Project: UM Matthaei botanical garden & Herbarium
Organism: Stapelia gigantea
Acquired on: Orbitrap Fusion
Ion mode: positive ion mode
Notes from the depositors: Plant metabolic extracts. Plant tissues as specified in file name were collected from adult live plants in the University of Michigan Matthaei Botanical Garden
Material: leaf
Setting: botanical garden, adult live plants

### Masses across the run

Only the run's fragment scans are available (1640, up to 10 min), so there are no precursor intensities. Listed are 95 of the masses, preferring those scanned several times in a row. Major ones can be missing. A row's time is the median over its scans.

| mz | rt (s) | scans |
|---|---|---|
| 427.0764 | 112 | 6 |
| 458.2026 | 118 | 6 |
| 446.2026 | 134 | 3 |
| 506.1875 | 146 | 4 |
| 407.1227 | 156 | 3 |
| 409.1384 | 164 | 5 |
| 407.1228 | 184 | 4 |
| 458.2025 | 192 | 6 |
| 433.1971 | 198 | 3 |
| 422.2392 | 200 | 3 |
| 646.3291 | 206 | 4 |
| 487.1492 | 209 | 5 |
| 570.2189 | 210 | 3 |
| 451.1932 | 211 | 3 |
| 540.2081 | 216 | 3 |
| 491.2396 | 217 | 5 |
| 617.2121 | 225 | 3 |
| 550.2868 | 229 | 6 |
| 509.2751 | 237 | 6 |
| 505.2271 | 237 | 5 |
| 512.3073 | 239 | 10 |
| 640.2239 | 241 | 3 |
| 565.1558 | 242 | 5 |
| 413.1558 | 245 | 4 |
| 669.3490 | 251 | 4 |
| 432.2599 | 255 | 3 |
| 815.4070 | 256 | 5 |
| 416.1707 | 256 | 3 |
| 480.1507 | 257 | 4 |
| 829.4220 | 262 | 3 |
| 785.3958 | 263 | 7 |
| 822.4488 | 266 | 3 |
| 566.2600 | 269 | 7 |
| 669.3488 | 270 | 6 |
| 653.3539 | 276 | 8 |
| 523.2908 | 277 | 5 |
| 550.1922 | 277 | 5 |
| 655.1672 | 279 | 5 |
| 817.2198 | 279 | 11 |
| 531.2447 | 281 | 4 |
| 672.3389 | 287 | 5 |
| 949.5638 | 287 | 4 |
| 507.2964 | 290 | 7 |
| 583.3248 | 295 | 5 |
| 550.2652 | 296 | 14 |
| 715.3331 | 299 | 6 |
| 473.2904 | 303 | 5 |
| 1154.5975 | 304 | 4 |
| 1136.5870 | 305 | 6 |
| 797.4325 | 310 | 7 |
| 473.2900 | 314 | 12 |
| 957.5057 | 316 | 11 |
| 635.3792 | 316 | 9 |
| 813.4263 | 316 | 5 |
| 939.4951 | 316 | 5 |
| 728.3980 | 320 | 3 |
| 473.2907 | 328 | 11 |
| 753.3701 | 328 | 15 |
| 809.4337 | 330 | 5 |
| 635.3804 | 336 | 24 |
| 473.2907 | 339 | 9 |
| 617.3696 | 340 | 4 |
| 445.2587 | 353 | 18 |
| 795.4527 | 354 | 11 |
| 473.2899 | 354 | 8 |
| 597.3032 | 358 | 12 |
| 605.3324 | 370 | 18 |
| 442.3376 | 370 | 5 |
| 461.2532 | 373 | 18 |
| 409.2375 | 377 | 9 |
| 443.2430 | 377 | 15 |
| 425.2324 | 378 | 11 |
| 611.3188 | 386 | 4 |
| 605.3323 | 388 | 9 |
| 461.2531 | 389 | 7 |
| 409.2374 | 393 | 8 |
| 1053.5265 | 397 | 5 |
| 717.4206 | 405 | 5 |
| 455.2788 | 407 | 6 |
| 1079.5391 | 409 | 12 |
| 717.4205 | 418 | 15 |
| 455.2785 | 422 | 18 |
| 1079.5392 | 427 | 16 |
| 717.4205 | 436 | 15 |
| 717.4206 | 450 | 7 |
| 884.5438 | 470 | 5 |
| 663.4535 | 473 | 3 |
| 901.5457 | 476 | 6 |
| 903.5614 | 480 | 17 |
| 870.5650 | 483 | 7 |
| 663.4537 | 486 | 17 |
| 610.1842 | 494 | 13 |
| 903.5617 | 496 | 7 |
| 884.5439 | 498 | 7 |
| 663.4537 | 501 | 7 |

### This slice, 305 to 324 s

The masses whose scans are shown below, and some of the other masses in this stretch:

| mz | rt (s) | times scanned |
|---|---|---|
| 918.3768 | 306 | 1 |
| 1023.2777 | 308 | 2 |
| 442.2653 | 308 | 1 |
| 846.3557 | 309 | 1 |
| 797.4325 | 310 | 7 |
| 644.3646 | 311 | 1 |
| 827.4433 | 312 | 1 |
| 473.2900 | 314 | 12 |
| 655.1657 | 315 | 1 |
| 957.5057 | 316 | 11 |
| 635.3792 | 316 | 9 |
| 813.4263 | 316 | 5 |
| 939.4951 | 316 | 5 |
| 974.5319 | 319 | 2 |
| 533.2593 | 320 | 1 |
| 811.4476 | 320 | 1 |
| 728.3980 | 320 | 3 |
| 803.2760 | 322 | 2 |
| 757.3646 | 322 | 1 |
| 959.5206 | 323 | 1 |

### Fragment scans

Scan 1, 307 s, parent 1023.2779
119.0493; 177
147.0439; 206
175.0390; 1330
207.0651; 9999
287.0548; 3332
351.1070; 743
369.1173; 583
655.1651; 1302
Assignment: Ion C49H51O24+, likely [M+H]+ of C49H50O24; structure open. Likely class: Flavonoids.
Annotated peaks: 655.1651 C32H31O15+; 369.1173 C17H21O9+; 351.1070 C17H19O8+; 287.0548 C15H11O6+; 207.0651 C11H11O4+; 175.0390 C10H7O3+

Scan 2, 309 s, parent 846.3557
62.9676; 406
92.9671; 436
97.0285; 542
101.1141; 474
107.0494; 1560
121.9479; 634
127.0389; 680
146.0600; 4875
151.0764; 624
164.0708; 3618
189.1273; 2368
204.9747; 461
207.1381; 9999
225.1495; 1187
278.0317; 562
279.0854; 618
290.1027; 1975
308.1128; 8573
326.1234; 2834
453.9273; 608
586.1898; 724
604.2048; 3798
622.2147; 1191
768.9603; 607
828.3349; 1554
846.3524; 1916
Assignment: By mass alone: 107.0494 C7H7O+, 97.0285 C5H5O2+.

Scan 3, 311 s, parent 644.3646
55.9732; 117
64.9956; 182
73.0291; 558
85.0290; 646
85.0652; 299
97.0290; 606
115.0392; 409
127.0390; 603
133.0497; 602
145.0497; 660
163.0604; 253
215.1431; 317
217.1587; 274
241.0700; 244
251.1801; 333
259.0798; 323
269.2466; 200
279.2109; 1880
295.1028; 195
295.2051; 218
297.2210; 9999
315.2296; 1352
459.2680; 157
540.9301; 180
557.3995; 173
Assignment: Ion C32H54NO12+, likely [M+NH4]+ of C32H50O12; structure open. Likely class: Steroids and steroid derivatives.
Annotated peaks: 297.2210 C21H29O+; 279.2109 C21H27+; 145.0497 C6H9O4+; 133.0497 C5H9O4+; 127.0390 C6H7O3+; 115.0392 C5H7O3+; 97.0290 C5H5O2+; 85.0290 C4H5O2+; 73.0291 C3H5O2+

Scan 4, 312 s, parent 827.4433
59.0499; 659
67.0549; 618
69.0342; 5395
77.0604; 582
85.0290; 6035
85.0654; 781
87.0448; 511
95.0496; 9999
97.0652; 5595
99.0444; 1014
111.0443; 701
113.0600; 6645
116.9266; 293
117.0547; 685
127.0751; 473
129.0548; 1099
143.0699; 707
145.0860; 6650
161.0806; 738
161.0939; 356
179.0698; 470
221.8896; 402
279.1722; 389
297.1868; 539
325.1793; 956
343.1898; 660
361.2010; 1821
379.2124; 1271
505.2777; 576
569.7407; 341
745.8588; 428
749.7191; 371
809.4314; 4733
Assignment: Ion C42H67O16+, likely [M+H]+ of C42H66O16; structure open. Likely class: Steroids and steroid derivatives.
Annotated peaks: 809.4314 C42H65O15+ (loss of H2O); 505.2777 C28H41O8+; 379.2124 C21H31O6+; 361.2010 C21H29O5+; 343.1898 C21H27O4+; 325.1793 C21H25O3+; 297.1868 C20H25O2+; 179.0698 C10H11O3+; 161.0806 C7H13O4+; 145.0860 C7H13O3+; 143.0699 C7H11O3+; 129.0548 C6H9O3+; 127.0751 C7H11O2+; 117.0547 C5H9O3+; 113.0600 C6H9O2+; 111.0443 C6H7O2+; 99.0444 C5H7O2+; 97.0652 C6H9O+; 95.0496 C6H7O+; 87.0448 C4H7O2+; 85.0654 C5H9O+; 85.0290 C4H5O2+; 77.0604 C3H9O2+; 69.0342 C4H5O+; 67.0549 C5H7+; 59.0499 C3H7O+

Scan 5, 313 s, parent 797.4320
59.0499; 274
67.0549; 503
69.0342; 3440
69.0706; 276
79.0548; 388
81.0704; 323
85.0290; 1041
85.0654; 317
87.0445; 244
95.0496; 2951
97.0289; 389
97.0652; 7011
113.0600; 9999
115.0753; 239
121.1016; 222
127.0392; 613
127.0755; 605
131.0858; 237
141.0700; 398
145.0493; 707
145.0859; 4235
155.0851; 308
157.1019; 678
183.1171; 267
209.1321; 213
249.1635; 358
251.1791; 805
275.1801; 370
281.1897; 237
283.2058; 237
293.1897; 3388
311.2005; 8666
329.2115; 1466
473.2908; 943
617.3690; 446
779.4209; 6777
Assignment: Ion C41H65O15+, likely [M+H]+ of C41H64O15; structure open. Likely class: Steroids and steroid derivatives.
Annotated peaks: 779.4209 C41H63O14+ (loss of H2O); 617.3690 C35H53O9+ (loss of C6H12O6); 473.2908 C28H41O6+; 329.2115 C21H29O3+; 311.2005 C21H27O2+; 293.1897 C21H25O+; 251.1791 C19H23+; 157.1019 C12H13+; 145.0859 C7H13O3+; 145.0493 C6H9O4+; 127.0755 C7H11O2+; 127.0392 C6H7O3+; 113.0600 C6H9O2+; 97.0652 C6H9O+; 95.0496 C6H7O+; 85.0290 C4H5O2+; 69.0342 C4H5O+; 67.0549 C5H7+

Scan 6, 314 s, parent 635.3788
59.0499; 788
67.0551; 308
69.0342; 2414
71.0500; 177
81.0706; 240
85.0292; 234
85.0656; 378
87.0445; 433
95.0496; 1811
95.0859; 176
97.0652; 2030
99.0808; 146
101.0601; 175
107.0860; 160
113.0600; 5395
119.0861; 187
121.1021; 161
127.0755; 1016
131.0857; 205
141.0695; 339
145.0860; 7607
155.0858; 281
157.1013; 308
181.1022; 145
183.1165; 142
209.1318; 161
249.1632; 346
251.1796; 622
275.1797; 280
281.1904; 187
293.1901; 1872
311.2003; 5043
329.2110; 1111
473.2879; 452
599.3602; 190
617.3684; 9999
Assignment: Ion C35H55O10+, likely [M+H]+ of C35H54O10; structure open. Likely class: Steroids and steroid derivatives.
Chance of each structure for C35H54O10 [M+H]+: COC1CC(OC2CCC3(C)C(=CCC4C3C(OC(C)=O)C(OC(=O)CC(C)C)C3(C)C(C(C)=O)CCC43O)C2)OC(C)C1O 0.08; COC1CC(OC2C(C)OC(OC3CCC4(C)C(=CCC5C4CCC46C(=O)OC(C)C4CCC56O)C3)CC2OC)OC(C)C1O 0.05; other 0.87
Annotated peaks: 617.3684 C35H53O9+ (loss of H2O); 473.2879 C28H41O6+ (loss of C7H14O4); 329.2110 C21H29O3+; 311.2003 C21H27O2+; 293.1901 C21H25O+; 251.1796 C19H23+; 145.0860 C7H13O3+; 127.0755 C7H11O2+; 113.0600 C6H9O2+; 97.0652 C6H9O+; 95.0496 C6H7O+; 87.0445 C4H7O2+; 69.0342 C4H5O+; 59.0499 C3H7O+

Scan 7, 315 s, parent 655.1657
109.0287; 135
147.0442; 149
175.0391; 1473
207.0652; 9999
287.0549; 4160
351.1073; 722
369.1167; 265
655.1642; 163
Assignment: Composition C32H31O15+; not identified further. Likely class: Flavonoids.
Annotated peaks: 655.1642 C32H31O15+ precursor; 351.1073 C17H19O8+; 287.0549 C15H11O6+; 207.0652 C11H11O4+; 175.0391 C10H7O3+

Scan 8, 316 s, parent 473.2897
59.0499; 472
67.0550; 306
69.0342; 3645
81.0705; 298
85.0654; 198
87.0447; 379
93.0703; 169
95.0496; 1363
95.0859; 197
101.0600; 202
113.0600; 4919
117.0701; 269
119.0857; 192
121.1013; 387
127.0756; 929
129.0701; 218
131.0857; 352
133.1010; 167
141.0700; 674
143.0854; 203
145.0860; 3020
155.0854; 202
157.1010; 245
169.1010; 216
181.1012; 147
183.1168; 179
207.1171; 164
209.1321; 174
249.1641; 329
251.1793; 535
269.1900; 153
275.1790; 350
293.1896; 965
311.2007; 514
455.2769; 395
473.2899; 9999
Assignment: Composition C28H41O6+; not identified further. Likely class: Steroids and steroid derivatives.
Annotated peaks: 473.2899 C28H41O6+ precursor; 311.2007 C21H27O2+ (loss of C7H14O4); 293.1896 C21H25O+ (loss of C7H16O5); 251.1793 C19H23+; 249.1641 C19H21+; 169.1010 C13H13+; 157.1010 C12H13+; 155.0854 C12H11+; 145.0860 C7H13O3+; 143.0854 C11H11+; 141.0700 C11H9+; 131.0857 C10H11+; 129.0701 C10H9+; 127.0756 C7H11O2+; 121.1013 C9H13+; 117.0701 C9H9+; 113.0600 C6H9O2+; 101.0600 C5H9O2+; 95.0859 C7H11+; 95.0496 C6H7O+; 87.0447 C4H7O2+; 85.0654 C5H9O+; 81.0705 C6H9+; 69.0342 C4H5O+; 67.0550 C5H7+; 59.0499 C3H7O+

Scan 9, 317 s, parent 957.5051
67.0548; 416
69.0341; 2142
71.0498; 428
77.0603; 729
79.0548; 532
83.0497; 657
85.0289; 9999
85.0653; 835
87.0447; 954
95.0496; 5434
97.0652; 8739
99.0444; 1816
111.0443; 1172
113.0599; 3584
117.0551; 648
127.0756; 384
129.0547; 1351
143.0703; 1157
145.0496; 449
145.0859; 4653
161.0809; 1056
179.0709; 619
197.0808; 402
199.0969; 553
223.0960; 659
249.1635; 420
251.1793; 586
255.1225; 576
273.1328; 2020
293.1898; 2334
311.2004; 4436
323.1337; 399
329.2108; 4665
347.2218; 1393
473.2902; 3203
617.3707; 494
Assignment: Ion C48H77O19+, likely [M+H]+ of C48H76O19; structure open.
Annotated peaks: 617.3707 C35H53O9+; 473.2902 C28H41O6+; 347.2218 C21H31O4+; 329.2108 C21H29O3+; 311.2004 C21H27O2+; 293.1898 C21H25O+; 273.1328 C13H21O6+; 255.1225 C13H19O5+; 251.1793 C19H23+; 249.1635 C19H21+; 223.0960 C12H15O4+; 199.0969 C10H15O4+; 197.0808 C10H13O4+; 179.0709 C10H11O3+; 161.0809 C7H13O4+; 145.0859 C7H13O3+; 145.0496 C6H9O4+; 143.0703 C7H11O3+; 129.0547 C6H9O3+; 117.0551 C5H9O3+; 113.0599 C6H9O2+; 111.0443 C6H7O2+; 99.0444 C5H7O2+; 97.0652 C6H9O+; 95.0496 C6H7O+; 87.0447 C4H7O2+; 85.0653 C5H9O+; 85.0289 C4H5O2+; 83.0497 C5H7O+; 79.0548 C6H7+; 77.0603 C3H9O2+; 71.0498 C4H7O+; 69.0341 C4H5O+; 67.0548 C5H7+

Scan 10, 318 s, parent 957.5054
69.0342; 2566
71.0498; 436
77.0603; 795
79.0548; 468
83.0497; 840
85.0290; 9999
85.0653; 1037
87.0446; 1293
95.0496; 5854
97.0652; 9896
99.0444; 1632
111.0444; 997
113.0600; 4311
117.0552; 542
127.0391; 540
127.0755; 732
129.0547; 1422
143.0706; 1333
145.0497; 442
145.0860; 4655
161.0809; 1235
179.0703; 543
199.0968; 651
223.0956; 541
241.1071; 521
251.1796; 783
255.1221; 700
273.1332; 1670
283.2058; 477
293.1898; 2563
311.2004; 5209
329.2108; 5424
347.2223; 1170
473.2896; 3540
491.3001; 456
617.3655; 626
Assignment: Ion C48H77O19+, likely [M+H]+ of C48H76O19; structure open.
Annotated peaks: 491.3001 C28H43O7+; 473.2896 C28H41O6+; 347.2223 C21H31O4+; 329.2108 C21H29O3+; 311.2004 C21H27O2+; 293.1898 C21H25O+; 283.2058 C20H27O+; 273.1332 C13H21O6+; 255.1221 C13H19O5+; 251.1796 C19H23+; 241.1071 C12H17O5+; 223.0956 C12H15O4+; 199.0968 C10H15O4+; 179.0703 C10H11O3+; 161.0809 C7H13O4+; 145.0860 C7H13O3+; 145.0497 C6H9O4+; 143.0706 C7H11O3+; 129.0547 C6H9O3+; 127.0755 C7H11O2+; 127.0391 C6H7O3+; 117.0552 C5H9O3+; 113.0600 C6H9O2+; 111.0444 C6H7O2+; 99.0444 C5H7O2+; 97.0652 C6H9O+; 95.0496 C6H7O+; 87.0446 C4H7O2+; 85.0653 C5H9O+; 85.0290 C4H5O2+; 83.0497 C5H7O+; 79.0548 C6H7+; 77.0603 C3H9O2+; 71.0498 C4H7O+; 69.0342 C4H5O+

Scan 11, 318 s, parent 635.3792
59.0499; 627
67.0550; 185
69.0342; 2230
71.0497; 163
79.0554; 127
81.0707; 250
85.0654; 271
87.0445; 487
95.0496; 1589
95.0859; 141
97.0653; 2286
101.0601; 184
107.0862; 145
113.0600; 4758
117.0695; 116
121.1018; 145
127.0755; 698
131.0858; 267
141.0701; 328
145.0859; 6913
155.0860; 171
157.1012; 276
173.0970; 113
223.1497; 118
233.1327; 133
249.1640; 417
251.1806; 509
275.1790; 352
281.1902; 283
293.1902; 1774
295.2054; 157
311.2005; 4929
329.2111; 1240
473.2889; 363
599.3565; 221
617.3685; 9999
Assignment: Ion C35H55O10+, likely [M+H]+ of C35H54O10; structure open. Likely class: Steroids and steroid derivatives.
Chance of each structure for C35H54O10 [M+H]+: COC1CC(OC2CCC3(C)C(=CCC4C3C(OC(C)=O)C(OC(=O)CC(C)C)C3(C)C(C(C)=O)CCC43O)C2)OC(C)C1O 0.08; COC1CC(OC2C(C)OC(OC3CCC4(C)C(=CCC5C4CCC46C(=O)OC(C)C4CCC56O)C3)CC2OC)OC(C)C1O 0.05; other 0.87
Annotated peaks: 617.3685 C35H53O9+ (loss of H2O); 329.2111 C21H29O3+; 311.2005 C21H27O2+; 293.1902 C21H25O+; 251.1806 C19H23+; 249.1640 C19H21+; 145.0859 C7H13O3+; 127.0755 C7H11O2+; 113.0600 C6H9O2+; 97.0653 C6H9O+; 95.0496 C6H7O+; 87.0445 C4H7O2+; 69.0342 C4H5O+; 59.0499 C3H7O+

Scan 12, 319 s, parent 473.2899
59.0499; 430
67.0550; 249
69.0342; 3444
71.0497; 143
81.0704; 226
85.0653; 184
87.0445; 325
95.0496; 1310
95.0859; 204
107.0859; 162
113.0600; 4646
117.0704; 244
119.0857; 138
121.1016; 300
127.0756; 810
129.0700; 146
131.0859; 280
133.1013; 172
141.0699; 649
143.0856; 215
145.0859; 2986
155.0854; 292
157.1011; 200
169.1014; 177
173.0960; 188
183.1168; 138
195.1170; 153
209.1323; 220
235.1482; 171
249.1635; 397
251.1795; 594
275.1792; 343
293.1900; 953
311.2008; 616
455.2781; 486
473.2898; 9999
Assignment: Composition C28H41O6+; not identified further. Likely class: Steroids and steroid derivatives.
Annotated peaks: 473.2898 C28H41O6+ precursor; 455.2781 C28H39O5+ (loss of H2O); 311.2008 C21H27O2+ (loss of C7H14O4); 293.1900 C21H25O+ (loss of C7H16O5); 251.1795 C19H23+; 249.1635 C19H21+; 209.1323 C16H17+; 173.0960 C12H13O+; 157.1011 C12H13+; 155.0854 C12H11+; 145.0859 C7H13O3+; 143.0856 C11H11+; 141.0699 C11H9+; 131.0859 C10H11+; 127.0756 C7H11O2+; 121.1016 C9H13+; 117.0704 C9H9+; 113.0600 C6H9O2+; 95.0859 C7H11+; 95.0496 C6H7O+; 87.0445 C4H7O2+; 81.0704 C6H9+; 69.0342 C4H5O+; 67.0550 C5H7+; 59.0499 C3H7O+

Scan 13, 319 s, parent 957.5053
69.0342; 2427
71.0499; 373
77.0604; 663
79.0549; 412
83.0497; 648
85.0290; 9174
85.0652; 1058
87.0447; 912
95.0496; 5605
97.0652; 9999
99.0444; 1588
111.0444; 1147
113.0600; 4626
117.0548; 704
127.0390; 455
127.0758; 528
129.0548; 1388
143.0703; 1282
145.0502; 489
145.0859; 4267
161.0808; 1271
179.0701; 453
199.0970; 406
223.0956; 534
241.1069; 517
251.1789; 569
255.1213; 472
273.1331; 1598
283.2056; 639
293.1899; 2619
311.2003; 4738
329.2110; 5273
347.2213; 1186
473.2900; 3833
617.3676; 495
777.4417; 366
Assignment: Ion C48H77O19+, likely [M+H]+ of C48H76O19; structure open.
Annotated peaks: 617.3676 C35H53O9+; 473.2900 C28H41O6+; 347.2213 C21H31O4+; 329.2110 C21H29O3+; 311.2003 C21H27O2+; 293.1899 C21H25O+; 283.2056 C20H27O+; 273.1331 C13H21O6+; 251.1789 C19H23+; 241.1069 C12H17O5+; 223.0956 C12H15O4+; 199.0970 C10H15O4+; 179.0701 C10H11O3+; 161.0808 C7H13O4+; 145.0859 C7H13O3+; 145.0502 C6H9O4+; 143.0703 C7H11O3+; 129.0548 C6H9O3+; 127.0758 C7H11O2+; 127.0390 C6H7O3+; 117.0548 C5H9O3+; 113.0600 C6H9O2+; 111.0444 C6H7O2+; 99.0444 C5H7O2+; 97.0652 C6H9O+; 95.0496 C6H7O+; 87.0447 C4H7O2+; 85.0652 C5H9O+; 85.0290 C4H5O2+; 83.0497 C5H7O+; 79.0549 C6H7+; 77.0604 C3H9O2+; 69.0342 C4H5O+

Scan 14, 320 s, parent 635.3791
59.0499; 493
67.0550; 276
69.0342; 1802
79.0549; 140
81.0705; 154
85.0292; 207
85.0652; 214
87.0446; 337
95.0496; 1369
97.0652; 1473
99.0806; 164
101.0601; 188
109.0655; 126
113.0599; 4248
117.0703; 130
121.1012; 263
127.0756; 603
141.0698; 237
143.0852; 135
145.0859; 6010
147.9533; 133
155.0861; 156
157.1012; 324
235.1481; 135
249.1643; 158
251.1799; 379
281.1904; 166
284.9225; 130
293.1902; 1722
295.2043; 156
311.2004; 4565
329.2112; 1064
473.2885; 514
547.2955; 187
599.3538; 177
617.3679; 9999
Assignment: Ion C35H55O10+, likely [M+H]+ of C35H54O10; structure open. Likely class: Steroids and steroid derivatives.
Chance of each structure for C35H54O10 [M+H]+: COC1CC(OC2CCC3(C)C(=CCC4C3C(OC(C)=O)C(OC(=O)CC(C)C)C3(C)C(C(C)=O)CCC43O)C2)OC(C)C1O 0.08; COC1CC(OC2C(C)OC(OC3CCC4(C)C(=CCC5C4CCC46C(=O)OC(C)C4CCC56O)C3)CC2OC)OC(C)C1O 0.05; other 0.87
Annotated peaks: 617.3679 C35H53O9+ (loss of H2O); 473.2885 C28H41O6+ (loss of C7H14O4); 329.2112 C21H29O3+; 311.2004 C21H27O2+; 293.1902 C21H25O+; 145.0859 C7H13O3+; 127.0756 C7H11O2+; 113.0599 C6H9O2+; 97.0652 C6H9O+; 95.0496 C6H7O+; 69.0342 C4H5O+; 59.0499 C3H7O+

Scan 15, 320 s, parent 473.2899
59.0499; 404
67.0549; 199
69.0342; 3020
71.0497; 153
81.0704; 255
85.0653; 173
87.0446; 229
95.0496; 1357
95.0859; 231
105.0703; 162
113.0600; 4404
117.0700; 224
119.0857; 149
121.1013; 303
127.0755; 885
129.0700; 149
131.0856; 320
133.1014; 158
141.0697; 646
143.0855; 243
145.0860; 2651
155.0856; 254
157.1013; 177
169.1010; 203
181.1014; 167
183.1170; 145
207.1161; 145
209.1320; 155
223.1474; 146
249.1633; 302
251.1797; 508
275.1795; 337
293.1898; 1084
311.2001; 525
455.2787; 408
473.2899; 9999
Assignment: Composition C28H41O6+; not identified further. Likely class: Steroids and steroid derivatives. Possibly formed in the source.
Annotated peaks: 473.2899 C28H41O6+ precursor; 455.2787 C28H39O5+ (loss of H2O); 311.2001 C21H27O2+ (loss of C7H14O4); 293.1898 C21H25O+ (loss of C7H16O5); 251.1797 C19H23+; 249.1633 C19H21+; 169.1010 C13H13+; 157.1013 C12H13+; 155.0856 C12H11+; 145.0860 C7H13O3+; 143.0855 C11H11+; 141.0697 C11H9+; 131.0856 C10H11+; 127.0755 C7H11O2+; 121.1013 C9H13+; 117.0700 C9H9+; 113.0600 C6H9O2+; 95.0859 C7H11+; 95.0496 C6H7O+; 87.0446 C4H7O2+; 81.0704 C6H9+; 69.0342 C4H5O+; 67.0549 C5H7+; 59.0499 C3H7O+

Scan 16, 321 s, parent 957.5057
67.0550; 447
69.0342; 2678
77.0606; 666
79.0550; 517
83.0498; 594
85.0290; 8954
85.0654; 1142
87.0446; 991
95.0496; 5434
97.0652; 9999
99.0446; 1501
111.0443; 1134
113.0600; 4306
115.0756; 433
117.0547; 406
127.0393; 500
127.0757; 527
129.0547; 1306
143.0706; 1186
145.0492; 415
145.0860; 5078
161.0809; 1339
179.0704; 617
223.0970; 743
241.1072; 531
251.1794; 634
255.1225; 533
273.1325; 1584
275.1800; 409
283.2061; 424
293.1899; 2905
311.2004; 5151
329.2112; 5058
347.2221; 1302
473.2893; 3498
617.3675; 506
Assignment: Ion C48H77O19+, likely [M+H]+ of C48H76O19; structure open.
Annotated peaks: 617.3675 C35H53O9+; 473.2893 C28H41O6+; 347.2221 C21H31O4+; 329.2112 C21H29O3+; 311.2004 C21H27O2+; 293.1899 C21H25O+; 283.2061 C20H27O+; 275.1800 C21H23+; 273.1325 C13H21O6+; 255.1225 C13H19O5+; 251.1794 C19H23+; 241.1072 C12H17O5+; 223.0970 C12H15O4+; 179.0704 C10H11O3+; 161.0809 C7H13O4+; 145.0860 C7H13O3+; 145.0492 C6H9O4+; 143.0706 C7H11O3+; 129.0547 C6H9O3+; 127.0757 C7H11O2+; 127.0393 C6H7O3+; 117.0547 C5H9O3+; 115.0756 C6H11O2+; 113.0600 C6H9O2+; 111.0443 C6H7O2+; 99.0446 C5H7O2+; 97.0652 C6H9O+; 95.0496 C6H7O+; 87.0446 C4H7O2+; 85.0654 C5H9O+; 85.0290 C4H5O2+; 83.0498 C5H7O+; 79.0550 C6H7+; 77.0606 C3H9O2+; 69.0342 C4H5O+; 67.0550 C5H7+

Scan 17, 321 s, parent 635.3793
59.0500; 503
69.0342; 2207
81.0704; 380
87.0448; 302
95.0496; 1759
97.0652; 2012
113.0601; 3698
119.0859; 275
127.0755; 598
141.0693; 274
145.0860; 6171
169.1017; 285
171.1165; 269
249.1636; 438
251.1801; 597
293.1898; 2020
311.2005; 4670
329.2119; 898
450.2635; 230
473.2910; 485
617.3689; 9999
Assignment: Ion C35H55O10+, likely [M+H]+ of C35H54O10; structure open. Likely class: Steroids and steroid derivatives.
Chance of each structure for C35H54O10 [M+H]+: COC1CC(OC2CCC3(C)C(=CCC4C3C(OC(C)=O)C(OC(=O)CC(C)C)C3(C)C(C(C)=O)CCC43O)C2)OC(C)C1O 0.08; COC1CC(OC2C(C)OC(OC3CCC4(C)C(=CCC5C4CCC46C(=O)OC(C)C4CCC56O)C3)CC2OC)OC(C)C1O 0.05; other 0.87
Annotated peaks: 617.3689 C35H53O9+ (loss of H2O); 473.2910 C28H41O6+ (loss of C7H14O4); 329.2119 C21H29O3+; 311.2005 C21H27O2+; 293.1898 C21H25O+; 251.1801 C19H23+; 249.1636 C19H21+; 145.0860 C7H13O3+; 127.0755 C7H11O2+; 113.0601 C6H9O2+; 97.0652 C6H9O+; 95.0496 C6H7O+; 69.0342 C4H5O+; 59.0500 C3H7O+

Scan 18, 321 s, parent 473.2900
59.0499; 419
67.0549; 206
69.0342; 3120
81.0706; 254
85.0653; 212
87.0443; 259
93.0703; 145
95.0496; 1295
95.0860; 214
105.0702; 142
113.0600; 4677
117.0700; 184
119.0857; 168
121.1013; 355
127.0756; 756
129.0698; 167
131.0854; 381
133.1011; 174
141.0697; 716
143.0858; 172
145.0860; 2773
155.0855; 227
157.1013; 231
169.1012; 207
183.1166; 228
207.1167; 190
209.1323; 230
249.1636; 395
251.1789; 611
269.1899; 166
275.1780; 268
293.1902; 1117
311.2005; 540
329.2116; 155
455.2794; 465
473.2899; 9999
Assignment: Composition C28H41O6+; not identified further. Likely class: Steroids and steroid derivatives. Possibly formed in the source.
Annotated peaks: 473.2899 C28H41O6+ precursor; 455.2794 C28H39O5+ (loss of H2O); 311.2005 C21H27O2+ (loss of C7H14O4); 293.1902 C21H25O+ (loss of C7H16O5); 251.1789 C19H23+; 249.1636 C19H21+; 209.1323 C16H17+; 207.1167 C16H15+; 183.1166 C14H15+; 169.1012 C13H13+; 157.1013 C12H13+; 155.0855 C12H11+; 145.0860 C7H13O3+; 141.0697 C11H9+; 131.0854 C10H11+; 127.0756 C7H11O2+; 121.1013 C9H13+; 113.0600 C6H9O2+; 95.0860 C7H11+; 95.0496 C6H7O+; 87.0443 C4H7O2+; 85.0653 C5H9O+; 81.0706 C6H9+; 69.0342 C4H5O+; 67.0549 C5H7+; 59.0499 C3H7O+

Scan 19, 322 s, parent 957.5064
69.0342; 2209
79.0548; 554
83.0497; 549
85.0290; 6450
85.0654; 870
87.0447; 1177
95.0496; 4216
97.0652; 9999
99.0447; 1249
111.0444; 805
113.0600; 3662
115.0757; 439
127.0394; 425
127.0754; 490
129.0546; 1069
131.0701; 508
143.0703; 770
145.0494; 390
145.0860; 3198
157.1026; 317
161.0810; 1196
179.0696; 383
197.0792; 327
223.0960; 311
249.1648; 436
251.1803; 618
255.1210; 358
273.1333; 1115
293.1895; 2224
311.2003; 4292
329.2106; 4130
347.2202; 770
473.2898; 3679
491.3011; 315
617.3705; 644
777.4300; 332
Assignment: Ion C48H77O19+, likely [M+H]+ of C48H76O19; structure open.
Annotated peaks: 617.3705 C35H53O9+; 473.2898 C28H41O6+; 347.2202 C21H31O4+; 329.2106 C21H29O3+; 311.2003 C21H27O2+; 293.1895 C21H25O+; 273.1333 C13H21O6+; 251.1803 C19H23+; 249.1648 C19H21+; 161.0810 C7H13O4+; 145.0860 C7H13O3+; 143.0703 C7H11O3+; 131.0701 C6H11O3+; 129.0546 C6H9O3+; 127.0754 C7H11O2+; 127.0394 C6H7O3+; 115.0757 C6H11O2+; 113.0600 C6H9O2+; 111.0444 C6H7O2+; 99.0447 C5H7O2+; 97.0652 C6H9O+; 95.0496 C6H7O+; 87.0447 C4H7O2+; 85.0654 C5H9O+; 85.0290 C4H5O2+; 83.0497 C5H7O+; 79.0548 C6H7+; 69.0342 C4H5O+

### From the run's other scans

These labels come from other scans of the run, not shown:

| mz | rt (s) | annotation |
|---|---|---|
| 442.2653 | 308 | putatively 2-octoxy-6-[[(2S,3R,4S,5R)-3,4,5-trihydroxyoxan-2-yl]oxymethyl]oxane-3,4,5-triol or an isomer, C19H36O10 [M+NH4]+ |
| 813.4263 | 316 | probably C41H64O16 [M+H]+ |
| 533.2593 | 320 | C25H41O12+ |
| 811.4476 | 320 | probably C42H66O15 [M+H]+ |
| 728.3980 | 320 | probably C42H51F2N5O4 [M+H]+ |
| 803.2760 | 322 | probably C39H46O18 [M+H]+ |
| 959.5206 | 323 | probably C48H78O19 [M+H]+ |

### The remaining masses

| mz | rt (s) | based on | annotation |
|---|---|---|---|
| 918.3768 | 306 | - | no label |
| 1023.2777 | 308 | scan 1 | probably C49H50O24 [M+H]+ |
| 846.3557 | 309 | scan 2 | no label |
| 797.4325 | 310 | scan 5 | probably C41H64O15 [M+H]+ |
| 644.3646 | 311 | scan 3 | probably C32H50O12 [M+NH4]+ |
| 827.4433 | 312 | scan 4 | probably C42H66O16 [M+H]+ |
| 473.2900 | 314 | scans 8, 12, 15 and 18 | C28H41O6+ |
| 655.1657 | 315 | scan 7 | C32H31O15+ |
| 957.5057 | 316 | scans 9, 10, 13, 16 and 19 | probably C48H76O19 [M+H]+ |
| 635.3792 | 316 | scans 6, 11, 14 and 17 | probably C35H54O10 [M+H]+ |
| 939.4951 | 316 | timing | probably [M+H-H2O]+ of the molecule that gives 957.5057 (C48H76O19) |
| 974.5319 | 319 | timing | probably [M+NH4]+ of the molecule that gives 957.5057 (C48H76O19) |
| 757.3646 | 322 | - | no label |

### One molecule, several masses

- At 316 s, 3 masses probably come from one molecule, C48H76O19: 957.5057 [M+H]+, 974.5319 [M+NH4]+ and 939.4951 [M+H-H2O]+.